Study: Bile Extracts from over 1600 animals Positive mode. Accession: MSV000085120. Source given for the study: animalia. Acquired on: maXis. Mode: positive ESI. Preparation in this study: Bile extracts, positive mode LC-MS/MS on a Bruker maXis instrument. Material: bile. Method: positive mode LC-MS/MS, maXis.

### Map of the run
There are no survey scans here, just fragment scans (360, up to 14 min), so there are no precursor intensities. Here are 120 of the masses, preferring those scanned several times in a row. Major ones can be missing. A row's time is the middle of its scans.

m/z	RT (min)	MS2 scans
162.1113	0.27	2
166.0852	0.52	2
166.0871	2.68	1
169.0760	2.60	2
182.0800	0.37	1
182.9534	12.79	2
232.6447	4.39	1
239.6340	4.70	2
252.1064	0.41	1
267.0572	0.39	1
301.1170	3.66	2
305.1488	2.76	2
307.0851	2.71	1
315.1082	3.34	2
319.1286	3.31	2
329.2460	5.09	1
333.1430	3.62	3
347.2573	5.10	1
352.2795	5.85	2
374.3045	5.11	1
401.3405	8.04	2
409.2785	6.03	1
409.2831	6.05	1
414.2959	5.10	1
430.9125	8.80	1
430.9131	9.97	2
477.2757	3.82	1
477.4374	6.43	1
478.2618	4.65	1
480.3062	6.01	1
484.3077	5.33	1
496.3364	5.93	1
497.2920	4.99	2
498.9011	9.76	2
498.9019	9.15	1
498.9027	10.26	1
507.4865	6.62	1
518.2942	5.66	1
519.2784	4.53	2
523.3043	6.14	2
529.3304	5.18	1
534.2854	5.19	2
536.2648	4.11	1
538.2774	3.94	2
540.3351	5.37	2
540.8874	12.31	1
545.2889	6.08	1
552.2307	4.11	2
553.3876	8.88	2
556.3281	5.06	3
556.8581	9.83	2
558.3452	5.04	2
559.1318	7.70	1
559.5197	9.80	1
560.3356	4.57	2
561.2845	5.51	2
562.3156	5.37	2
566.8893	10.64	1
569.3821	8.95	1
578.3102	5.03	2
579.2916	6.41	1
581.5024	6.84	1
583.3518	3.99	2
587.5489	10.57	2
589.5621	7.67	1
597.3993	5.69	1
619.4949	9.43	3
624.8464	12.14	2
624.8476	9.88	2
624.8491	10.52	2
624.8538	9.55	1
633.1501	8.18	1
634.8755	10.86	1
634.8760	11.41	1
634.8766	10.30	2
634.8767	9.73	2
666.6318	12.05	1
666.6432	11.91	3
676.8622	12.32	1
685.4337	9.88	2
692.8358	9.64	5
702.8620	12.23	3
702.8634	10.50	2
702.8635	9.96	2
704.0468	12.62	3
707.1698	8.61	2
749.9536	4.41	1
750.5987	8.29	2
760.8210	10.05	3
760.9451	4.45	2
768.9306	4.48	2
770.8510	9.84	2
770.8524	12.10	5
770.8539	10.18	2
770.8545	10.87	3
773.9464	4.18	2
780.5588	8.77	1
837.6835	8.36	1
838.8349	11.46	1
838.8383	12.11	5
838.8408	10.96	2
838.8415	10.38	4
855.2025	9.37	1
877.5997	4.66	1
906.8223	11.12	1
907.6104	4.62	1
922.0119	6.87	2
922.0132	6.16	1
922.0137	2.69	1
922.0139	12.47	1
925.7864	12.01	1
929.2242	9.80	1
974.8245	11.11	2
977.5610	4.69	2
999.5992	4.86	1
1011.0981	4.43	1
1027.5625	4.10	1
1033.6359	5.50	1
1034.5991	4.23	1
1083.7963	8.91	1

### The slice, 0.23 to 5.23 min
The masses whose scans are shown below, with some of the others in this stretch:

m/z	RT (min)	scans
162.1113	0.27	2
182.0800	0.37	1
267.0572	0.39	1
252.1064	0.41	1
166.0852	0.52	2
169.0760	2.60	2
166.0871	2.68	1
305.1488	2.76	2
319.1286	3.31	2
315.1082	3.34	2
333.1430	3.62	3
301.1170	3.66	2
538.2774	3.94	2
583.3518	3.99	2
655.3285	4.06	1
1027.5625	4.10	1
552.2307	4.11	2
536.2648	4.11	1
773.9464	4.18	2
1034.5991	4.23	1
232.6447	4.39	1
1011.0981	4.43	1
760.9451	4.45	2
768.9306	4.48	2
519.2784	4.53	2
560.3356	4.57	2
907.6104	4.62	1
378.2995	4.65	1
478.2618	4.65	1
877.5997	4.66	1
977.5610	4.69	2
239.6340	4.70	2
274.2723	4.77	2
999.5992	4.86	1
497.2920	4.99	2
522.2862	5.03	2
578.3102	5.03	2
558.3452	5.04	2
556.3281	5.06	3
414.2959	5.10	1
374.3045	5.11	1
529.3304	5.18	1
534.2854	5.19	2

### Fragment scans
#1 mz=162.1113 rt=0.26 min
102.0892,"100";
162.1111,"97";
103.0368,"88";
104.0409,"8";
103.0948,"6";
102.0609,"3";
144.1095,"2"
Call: Ion formula C7H16NO3+; adduct and structure open. A better scan would help confirm this. Much of the strong signal is not assigned to this ion.

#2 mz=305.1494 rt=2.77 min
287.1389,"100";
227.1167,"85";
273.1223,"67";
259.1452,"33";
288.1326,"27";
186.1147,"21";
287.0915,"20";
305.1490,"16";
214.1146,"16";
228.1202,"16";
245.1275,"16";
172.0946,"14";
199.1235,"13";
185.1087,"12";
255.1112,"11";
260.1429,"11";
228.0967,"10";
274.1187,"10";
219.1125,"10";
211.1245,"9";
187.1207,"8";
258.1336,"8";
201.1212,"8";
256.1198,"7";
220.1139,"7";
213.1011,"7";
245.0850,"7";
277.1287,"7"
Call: Ion formula probably C16H21N2O4+. Estimated probability 0.58.
Peaks: 172.0946 = C8H14NO3+ | 199.1235 = C13H15N2+ | 201.1212 = C9H17N2O3+ | 213.1011 = C13H13N2O+ | 219.1125 = C12H15N2O2+ | 227.1167 = C14H15N2O+ | 245.1275 = C14H17N2O2+ | 255.1112 = C15H15N2O2+ | 259.1452 = C15H19N2O2+ | 273.1223 = C15H17N2O3+ | 287.1389 = C16H19N2O3+ | 305.1490 = precursor

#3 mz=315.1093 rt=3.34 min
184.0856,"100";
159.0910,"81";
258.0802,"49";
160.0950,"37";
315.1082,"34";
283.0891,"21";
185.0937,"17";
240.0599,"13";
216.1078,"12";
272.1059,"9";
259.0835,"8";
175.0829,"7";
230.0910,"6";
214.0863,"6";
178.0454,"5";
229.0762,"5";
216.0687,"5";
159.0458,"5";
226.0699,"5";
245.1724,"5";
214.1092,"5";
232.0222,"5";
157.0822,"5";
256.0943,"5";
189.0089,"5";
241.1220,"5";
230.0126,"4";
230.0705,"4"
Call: Ion formula probably C15H15N4O4+. Estimated probability 0.70.
Ranked candidates for C15H14N4O4 [M+H]+: COC(=O)Cn1c2nc(=O)[nH]c(=O)c-2nc2cc(C)c(C)cc21 (in silico): 11% | Cc1cc2nc3c(=O)n(CC(=O)O)c(=O)nc-3n(C)c2cc1C: 3% | something else: 86%
Peaks: 159.0910 = C10H11N2+ | 184.0856 = C11H10N3+ | 214.0863 = C13H12NO2+ | 230.0910 = C12H12N3O2+ | 315.1082 = precursor

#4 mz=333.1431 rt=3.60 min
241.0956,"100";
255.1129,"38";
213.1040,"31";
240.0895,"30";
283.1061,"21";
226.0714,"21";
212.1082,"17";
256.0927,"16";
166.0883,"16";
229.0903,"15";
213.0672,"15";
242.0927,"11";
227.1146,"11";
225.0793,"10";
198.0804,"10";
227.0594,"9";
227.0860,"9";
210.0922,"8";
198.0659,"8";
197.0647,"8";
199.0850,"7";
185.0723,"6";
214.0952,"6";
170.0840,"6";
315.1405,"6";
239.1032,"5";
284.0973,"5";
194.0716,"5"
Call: Likely formula C17H20N2O5 ([M+H]+, ion C17H21N2O5+). A better scan would help confirm this. Estimated probability 0.84.
Peaks: 199.0850 = C12H11N2O+ | 210.0922 = C14H12NO+ | 226.0714 = C10H12NO5+ | 239.1032 = C11H15N2O4+ | 241.0956 = C14H13N2O2+ | 255.1129 = C15H15N2O2+ | 283.1061 = C16H15N2O3+

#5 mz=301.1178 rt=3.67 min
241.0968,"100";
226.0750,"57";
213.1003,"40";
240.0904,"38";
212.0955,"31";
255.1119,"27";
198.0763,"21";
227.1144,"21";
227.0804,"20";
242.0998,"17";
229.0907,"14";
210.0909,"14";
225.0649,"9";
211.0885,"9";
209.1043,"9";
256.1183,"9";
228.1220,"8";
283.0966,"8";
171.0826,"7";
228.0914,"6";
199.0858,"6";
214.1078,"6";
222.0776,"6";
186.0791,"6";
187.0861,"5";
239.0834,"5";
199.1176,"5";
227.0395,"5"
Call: Likely formula C16H16N2O4 ([M+H]+, ion C16H17N2O4+). Estimated probability 0.76.
Peaks: 187.0861 = C11H11N2O+ | 198.0763 = C9H12NO4+ | 199.0858 = C12H11N2O+ | 210.0909 = C14H12NO+ | 213.1003 = C13H13N2O+ | 225.0649 = C13H9N2O2+ | 241.0968 = C14H13N2O2+ | 255.1119 = C15H15N2O2+

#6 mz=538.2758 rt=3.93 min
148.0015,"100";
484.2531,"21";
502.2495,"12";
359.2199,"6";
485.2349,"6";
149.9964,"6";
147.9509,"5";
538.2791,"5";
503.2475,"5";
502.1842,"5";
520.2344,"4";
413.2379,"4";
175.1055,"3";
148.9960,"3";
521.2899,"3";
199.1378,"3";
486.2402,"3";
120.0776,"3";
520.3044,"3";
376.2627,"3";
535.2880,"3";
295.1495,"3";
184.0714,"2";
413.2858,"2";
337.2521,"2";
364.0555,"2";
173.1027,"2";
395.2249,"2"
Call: Ion formula probably C26H45NNaO7S+. Estimated probability 0.57.
Peaks: 149.9964 = C5H5NNaOS+ | 538.2791 = precursor

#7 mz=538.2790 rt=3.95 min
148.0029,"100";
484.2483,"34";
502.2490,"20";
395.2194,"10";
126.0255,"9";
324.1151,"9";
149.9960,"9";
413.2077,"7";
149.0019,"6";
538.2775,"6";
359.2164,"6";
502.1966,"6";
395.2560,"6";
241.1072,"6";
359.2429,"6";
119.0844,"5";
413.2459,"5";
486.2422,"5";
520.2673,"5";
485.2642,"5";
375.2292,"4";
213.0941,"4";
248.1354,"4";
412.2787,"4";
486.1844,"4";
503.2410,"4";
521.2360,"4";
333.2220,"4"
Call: Likely formula C26H45NO7S ([M+Na]+, ion C26H45NNaO7S+). Estimated probability 0.97. Class: Steroids and steroid derivatives.
Ranked candidates for C26H45NO7S [M+Na]+: taurohyocholic acid, CC(CCC(=O)NCCS(=O)(=O)O)C1CCC2C3C(O)C(O)C4CC(O)CCC4(C)C3CCC12C: 8% | CC(CCC(=O)NCCS(=O)(=O)O)C1CCC2(O)C3C(O)CC4CC(O)CCC4(C)C3CCC12C: 4% | CC(CCC(=O)NCCS(=O)(=O)O)C1CCC2C3C(O)CC4CC(O)CCC4(C)C3(O)CCC12C: 4% | CC(CCC(=O)NCCS(=O)(=O)O)C1CCC2C3(O)CCC4CC(O)CCC4(C)C3CC(O)C12C: 4% | Taurocholic acid, CC(CCC(=O)NCCS(=O)(=O)O)C1CCC2C3C(O)CC4CC(O)CCC4(C)C3CC(O)C12C: 4% | something else: 76%
Peaks: 119.0844 = C9H11+ | 149.0019 = C6H6NaOS+ | 359.2164 = C20H32NaO4+ | 359.2429 = C19H35O6+ | 412.2787 = C24H39NNaO3+ | 520.2673 = C26H43NNaO6S+ | 538.2775 = precursor

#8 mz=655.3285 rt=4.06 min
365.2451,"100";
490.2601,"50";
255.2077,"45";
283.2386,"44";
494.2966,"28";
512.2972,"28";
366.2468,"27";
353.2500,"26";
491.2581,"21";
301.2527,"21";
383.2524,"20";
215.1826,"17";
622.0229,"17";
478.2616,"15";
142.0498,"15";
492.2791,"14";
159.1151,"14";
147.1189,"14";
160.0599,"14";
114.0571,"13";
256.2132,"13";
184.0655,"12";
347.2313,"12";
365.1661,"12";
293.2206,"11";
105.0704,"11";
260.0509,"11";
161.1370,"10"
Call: Ion formula probably C38H47N4O4S+. This ion alone may not settle the call. Estimated probability 0.67.
Peaks: 105.0704 = C8H9+ | 142.0498 = C6H8NO3+ | 147.1189 = C8H19S+ | 159.1151 = C12H15+ | 160.0599 = C6H10NO4+ | 215.1826 = C13H27S+ | 260.0509 = C17H10NS+ | 293.2206 = C17H29N2O2+ | 347.2313 = C20H31N2O3+ | 383.2524 = C24H35N2S+ | 494.2966 = C29H40N3O4+

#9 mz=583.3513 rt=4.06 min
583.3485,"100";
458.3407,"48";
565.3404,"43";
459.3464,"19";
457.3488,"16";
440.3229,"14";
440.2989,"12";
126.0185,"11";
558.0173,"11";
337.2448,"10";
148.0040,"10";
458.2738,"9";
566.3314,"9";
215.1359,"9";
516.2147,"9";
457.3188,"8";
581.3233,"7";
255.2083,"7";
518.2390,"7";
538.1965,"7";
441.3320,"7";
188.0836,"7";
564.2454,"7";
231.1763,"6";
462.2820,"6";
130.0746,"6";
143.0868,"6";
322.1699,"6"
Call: Losses from the precursor: H2O to 565.3404. By mass alone: 126.0185 C5H4NO3+.

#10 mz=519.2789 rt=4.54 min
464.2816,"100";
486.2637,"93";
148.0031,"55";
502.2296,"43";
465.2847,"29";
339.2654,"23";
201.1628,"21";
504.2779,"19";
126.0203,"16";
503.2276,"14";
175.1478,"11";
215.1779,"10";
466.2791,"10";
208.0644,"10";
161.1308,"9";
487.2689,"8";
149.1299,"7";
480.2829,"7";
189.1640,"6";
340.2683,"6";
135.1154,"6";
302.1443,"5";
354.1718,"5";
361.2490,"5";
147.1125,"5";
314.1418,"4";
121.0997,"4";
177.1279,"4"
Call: Ion formula probably C26H44KN2O6+. This ion alone may not settle the call.

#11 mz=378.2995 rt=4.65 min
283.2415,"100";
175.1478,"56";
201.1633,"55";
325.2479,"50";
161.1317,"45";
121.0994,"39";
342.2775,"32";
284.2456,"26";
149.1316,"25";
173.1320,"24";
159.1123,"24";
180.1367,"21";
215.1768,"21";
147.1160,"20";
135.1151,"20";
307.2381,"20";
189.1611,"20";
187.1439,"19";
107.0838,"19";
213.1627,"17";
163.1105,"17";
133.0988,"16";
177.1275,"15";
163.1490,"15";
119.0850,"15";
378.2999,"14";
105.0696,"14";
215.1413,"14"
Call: Ion formula C23H40NO3+; adduct and structure open. Estimated probability 1.00.
Peaks: 105.0696 = C8H9+ | 107.0838 = C8H11+ | 119.0850 = C9H11+ | 121.0994 = C9H13+ | 135.1151 = C10H15+ | 147.1160 = C11H15+ | 149.1316 = C11H17+ | 161.1317 = C12H17+ | 163.1105 = C11H15O+ | 163.1490 = C12H19+ | 173.1320 = C13H17+ | 175.1478 = C13H19+ | 177.1275 = C12H17O+ | 180.1367 = C11H18NO+ | 189.1611 = C14H21+ | 201.1633 = C15H21+ | 215.1768 = C16H23+ | 283.2415 = C21H31+ | 307.2381 = C23H31+ | 342.2775 = C23H36NO+ | 378.2999 = precursor

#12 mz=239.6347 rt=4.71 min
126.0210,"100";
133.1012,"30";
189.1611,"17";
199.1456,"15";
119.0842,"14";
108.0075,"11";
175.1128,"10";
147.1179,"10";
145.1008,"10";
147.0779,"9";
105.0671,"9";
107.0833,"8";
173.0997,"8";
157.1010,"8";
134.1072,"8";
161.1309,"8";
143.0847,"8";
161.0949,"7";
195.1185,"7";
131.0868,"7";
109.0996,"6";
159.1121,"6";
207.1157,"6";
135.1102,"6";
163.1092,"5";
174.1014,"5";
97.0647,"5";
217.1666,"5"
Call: No confident match or formula.

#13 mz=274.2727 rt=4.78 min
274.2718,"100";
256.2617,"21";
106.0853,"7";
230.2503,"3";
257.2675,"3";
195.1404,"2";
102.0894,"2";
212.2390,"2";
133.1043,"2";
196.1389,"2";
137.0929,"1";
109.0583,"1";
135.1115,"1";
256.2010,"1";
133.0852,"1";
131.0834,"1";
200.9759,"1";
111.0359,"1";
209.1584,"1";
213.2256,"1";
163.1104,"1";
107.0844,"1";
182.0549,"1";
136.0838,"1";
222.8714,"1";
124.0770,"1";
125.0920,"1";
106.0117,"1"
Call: Likely formula C16H35NO2 ([M+H]+, ion C16H36NO2+). Estimated probability 0.90.
Ranked candidates: Palmitic acid, CCCCCCCCCCCCCCCC(=O)O as [M+NH4]+: 7% | Lauryldiethanolamine, CCCCCCCCCCCCN(CCO)CCO as [M+H]+: 4% | something else: 89%
Peaks: 102.0894 = C5H12NO+ | 106.0853 = C4H12NO2+ | 256.2617 = C16H34NO+ | 274.2718 = precursor

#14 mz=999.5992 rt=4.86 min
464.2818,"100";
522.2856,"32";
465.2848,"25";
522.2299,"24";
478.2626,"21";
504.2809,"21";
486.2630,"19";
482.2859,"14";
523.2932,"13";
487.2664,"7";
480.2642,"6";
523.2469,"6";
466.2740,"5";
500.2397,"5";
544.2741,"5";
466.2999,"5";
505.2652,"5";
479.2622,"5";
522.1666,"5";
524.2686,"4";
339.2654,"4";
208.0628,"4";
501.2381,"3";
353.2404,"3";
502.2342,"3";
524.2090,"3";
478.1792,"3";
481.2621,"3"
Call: Ion formula C52H91N2O12S2+; adduct and structure open. Estimated probability 0.91.

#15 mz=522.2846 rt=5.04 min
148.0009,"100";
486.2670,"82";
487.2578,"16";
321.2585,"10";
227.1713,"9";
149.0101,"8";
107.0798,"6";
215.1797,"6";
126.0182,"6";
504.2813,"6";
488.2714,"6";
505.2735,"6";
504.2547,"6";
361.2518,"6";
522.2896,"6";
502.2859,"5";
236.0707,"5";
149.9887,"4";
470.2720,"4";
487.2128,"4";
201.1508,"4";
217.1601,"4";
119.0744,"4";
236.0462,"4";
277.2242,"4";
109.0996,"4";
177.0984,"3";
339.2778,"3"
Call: Level 3: C26H45NO6S | [M+Na]+ | Taurochenodeoxycholic acid or isomer | CC(CCC(=O)NCCS(=O)(=O)O)C1CCC2C3C(O)CC4CC(O)CCC4(C)C3CCC12C Ambiguous: Taurodeoxycholic acid (CC(CCC(=O)NCCS(=O)(=O)O)C1CCC2C3CCC4CC(O)CCC4(C)C3CC(O)C12C) fits too.

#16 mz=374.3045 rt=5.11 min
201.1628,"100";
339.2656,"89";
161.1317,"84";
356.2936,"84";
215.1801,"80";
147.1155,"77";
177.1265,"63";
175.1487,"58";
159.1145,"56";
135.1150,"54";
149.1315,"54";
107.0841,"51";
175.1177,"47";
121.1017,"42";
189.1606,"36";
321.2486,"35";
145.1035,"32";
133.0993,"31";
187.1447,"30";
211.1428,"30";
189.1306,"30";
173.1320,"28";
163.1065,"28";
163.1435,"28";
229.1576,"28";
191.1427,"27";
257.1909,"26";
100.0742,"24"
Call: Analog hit: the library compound | CC(CCC(=O)O)C1CCC2C3CCC4CC(O)CC(O)C4(C)C3CCC12C | [M+H-H2O]+ | delta -0.9840 | +HN -O. Ion formula C24H40NO2+. The formula is firmer than the structure.
Peaks: 107.0841 = C8H11+ | 121.1017 = C9H13+ | 133.0993 = C10H13+ | 135.1150 = C10H15+ | 147.1155 = C11H15+ | 149.1315 = C11H17+ | 161.1317 = C12H17+ | 173.1320 = C13H17+ | 175.1487 = C13H19+ | 177.1265 = C12H17O+ | 201.1628 = C15H21+ | 215.1801 = C16H23+ | 229.1576 = C16H21O+ | 339.2656 = C24H35O+ | 356.2936 = C24H38NO+

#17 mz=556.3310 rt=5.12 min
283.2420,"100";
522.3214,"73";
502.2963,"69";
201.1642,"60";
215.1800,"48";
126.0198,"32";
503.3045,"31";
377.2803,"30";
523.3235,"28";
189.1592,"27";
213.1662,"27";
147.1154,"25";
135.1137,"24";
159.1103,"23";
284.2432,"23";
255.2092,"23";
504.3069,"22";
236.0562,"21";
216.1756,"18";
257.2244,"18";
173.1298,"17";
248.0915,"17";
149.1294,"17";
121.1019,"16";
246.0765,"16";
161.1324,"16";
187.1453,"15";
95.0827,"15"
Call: Likely formula C29H49NO7S ([M+H]+, ion C29H50NO7S+). Estimated probability 0.78. Class: Steroids and steroid derivatives. A better scan would help confirm this.
Ranked candidates for C29H49NO7S [M+H]+: CC(C(=O)CCC(C)C1CCC2C3C(O)CC4CC(O)CCC4(C)C3CCC12C)C(=O)NCCS(=O)(=O)O (in silico): 20% | something else: 80%
Peaks: 121.1019 = C9H13+ | 126.0198 = C2H8NO3S+ | 147.1154 = C11H15+ | 161.1324 = C12H17+ | 201.1642 = C15H21+ | 213.1662 = C13H25S+ | 248.0915 = C13H14NO4+ | 255.2092 = C19H27+ | 257.2244 = C19H29+ | 377.2803 = C27H37O+ | 502.2963 = C29H44NO4S+

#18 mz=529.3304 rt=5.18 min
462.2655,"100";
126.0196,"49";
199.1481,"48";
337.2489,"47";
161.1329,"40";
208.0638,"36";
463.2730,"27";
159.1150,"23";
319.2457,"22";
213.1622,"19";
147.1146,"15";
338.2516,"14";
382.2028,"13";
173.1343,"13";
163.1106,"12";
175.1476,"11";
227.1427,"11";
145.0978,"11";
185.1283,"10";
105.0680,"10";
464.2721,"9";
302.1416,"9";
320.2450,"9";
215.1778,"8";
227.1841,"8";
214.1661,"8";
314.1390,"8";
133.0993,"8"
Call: Ion formula probably C26H51NaO7P+. This ion alone may not settle the call. Estimated probability 0.85.
Peaks: 161.1329 = C12H17+ | 163.1106 = C11H15O+ | 175.1476 = C13H19+ | 199.1481 = C15H19+ | 227.1427 = C16H19O+ | 463.2730 = C21H45NaO7P+

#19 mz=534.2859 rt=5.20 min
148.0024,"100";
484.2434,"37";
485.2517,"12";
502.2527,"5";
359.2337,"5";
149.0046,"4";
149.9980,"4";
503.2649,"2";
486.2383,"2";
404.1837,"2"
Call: Ion formula probably C27H45NNaO6S+. A better scan would help confirm this. Estimated probability 0.82.
Peaks: 502.2527 = C26H41NNaO5S+

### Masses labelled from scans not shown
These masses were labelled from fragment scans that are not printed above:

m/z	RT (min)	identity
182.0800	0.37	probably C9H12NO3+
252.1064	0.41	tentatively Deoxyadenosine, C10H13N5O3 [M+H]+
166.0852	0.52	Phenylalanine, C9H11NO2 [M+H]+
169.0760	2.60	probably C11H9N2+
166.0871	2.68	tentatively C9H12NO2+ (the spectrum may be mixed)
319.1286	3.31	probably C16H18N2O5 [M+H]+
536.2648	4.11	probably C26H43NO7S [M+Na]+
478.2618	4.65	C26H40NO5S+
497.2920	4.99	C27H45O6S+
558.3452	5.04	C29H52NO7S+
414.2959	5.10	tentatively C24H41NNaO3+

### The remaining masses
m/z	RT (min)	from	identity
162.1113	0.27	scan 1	probably C7H16NO3+ (the spectrum may be mixed)
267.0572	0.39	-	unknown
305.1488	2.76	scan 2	tentatively C16H21N2O4+
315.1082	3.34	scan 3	tentatively C15H15N4O4+
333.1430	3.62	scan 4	probably C17H20N2O5 [M+H]+
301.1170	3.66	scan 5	probably C16H16N2O4 [M+H]+
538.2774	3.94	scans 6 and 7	probably C26H45NO7S [M+Na]+
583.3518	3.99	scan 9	unknown
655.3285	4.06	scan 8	tentatively C38H47N4O4S+
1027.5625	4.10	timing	probably [2M+H]+ of the molecule that gives 536.2648 (C26H43NO7S)
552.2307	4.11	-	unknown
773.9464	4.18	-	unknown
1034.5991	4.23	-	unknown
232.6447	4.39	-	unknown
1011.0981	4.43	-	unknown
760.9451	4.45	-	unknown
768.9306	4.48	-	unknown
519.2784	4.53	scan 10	tentatively C26H44KN2O6+
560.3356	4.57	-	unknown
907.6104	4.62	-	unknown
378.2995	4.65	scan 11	C23H40NO3+
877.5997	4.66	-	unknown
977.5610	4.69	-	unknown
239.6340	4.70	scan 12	unknown
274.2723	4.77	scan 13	probably C16H35NO2 [M+H]+
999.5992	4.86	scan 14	C52H91N2O12S2+
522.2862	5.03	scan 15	tentatively Taurochenodeoxycholic acid or an isomer, C26H45NO6S [M+Na]+
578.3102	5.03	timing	probably [M+Na]+ of the molecule that gives 556.3281 (C29H49NO7S)
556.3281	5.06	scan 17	probably C29H49NO7S [M+H]+
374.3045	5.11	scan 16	C24H40NO2+
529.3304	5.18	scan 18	tentatively C26H51NaO7P+
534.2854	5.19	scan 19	tentatively C27H45NNaO6S+

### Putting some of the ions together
- At 4.11 min, 2 masses probably come from one molecule, C26H43NO7S: 536.2648 [M+Na]+ and 1027.5625 [2M+H]+.
- At 5.06 min, 2 masses probably come from one molecule, C29H49NO7S: 556.3281 [M+H]+ and 578.3102 [M+Na]+.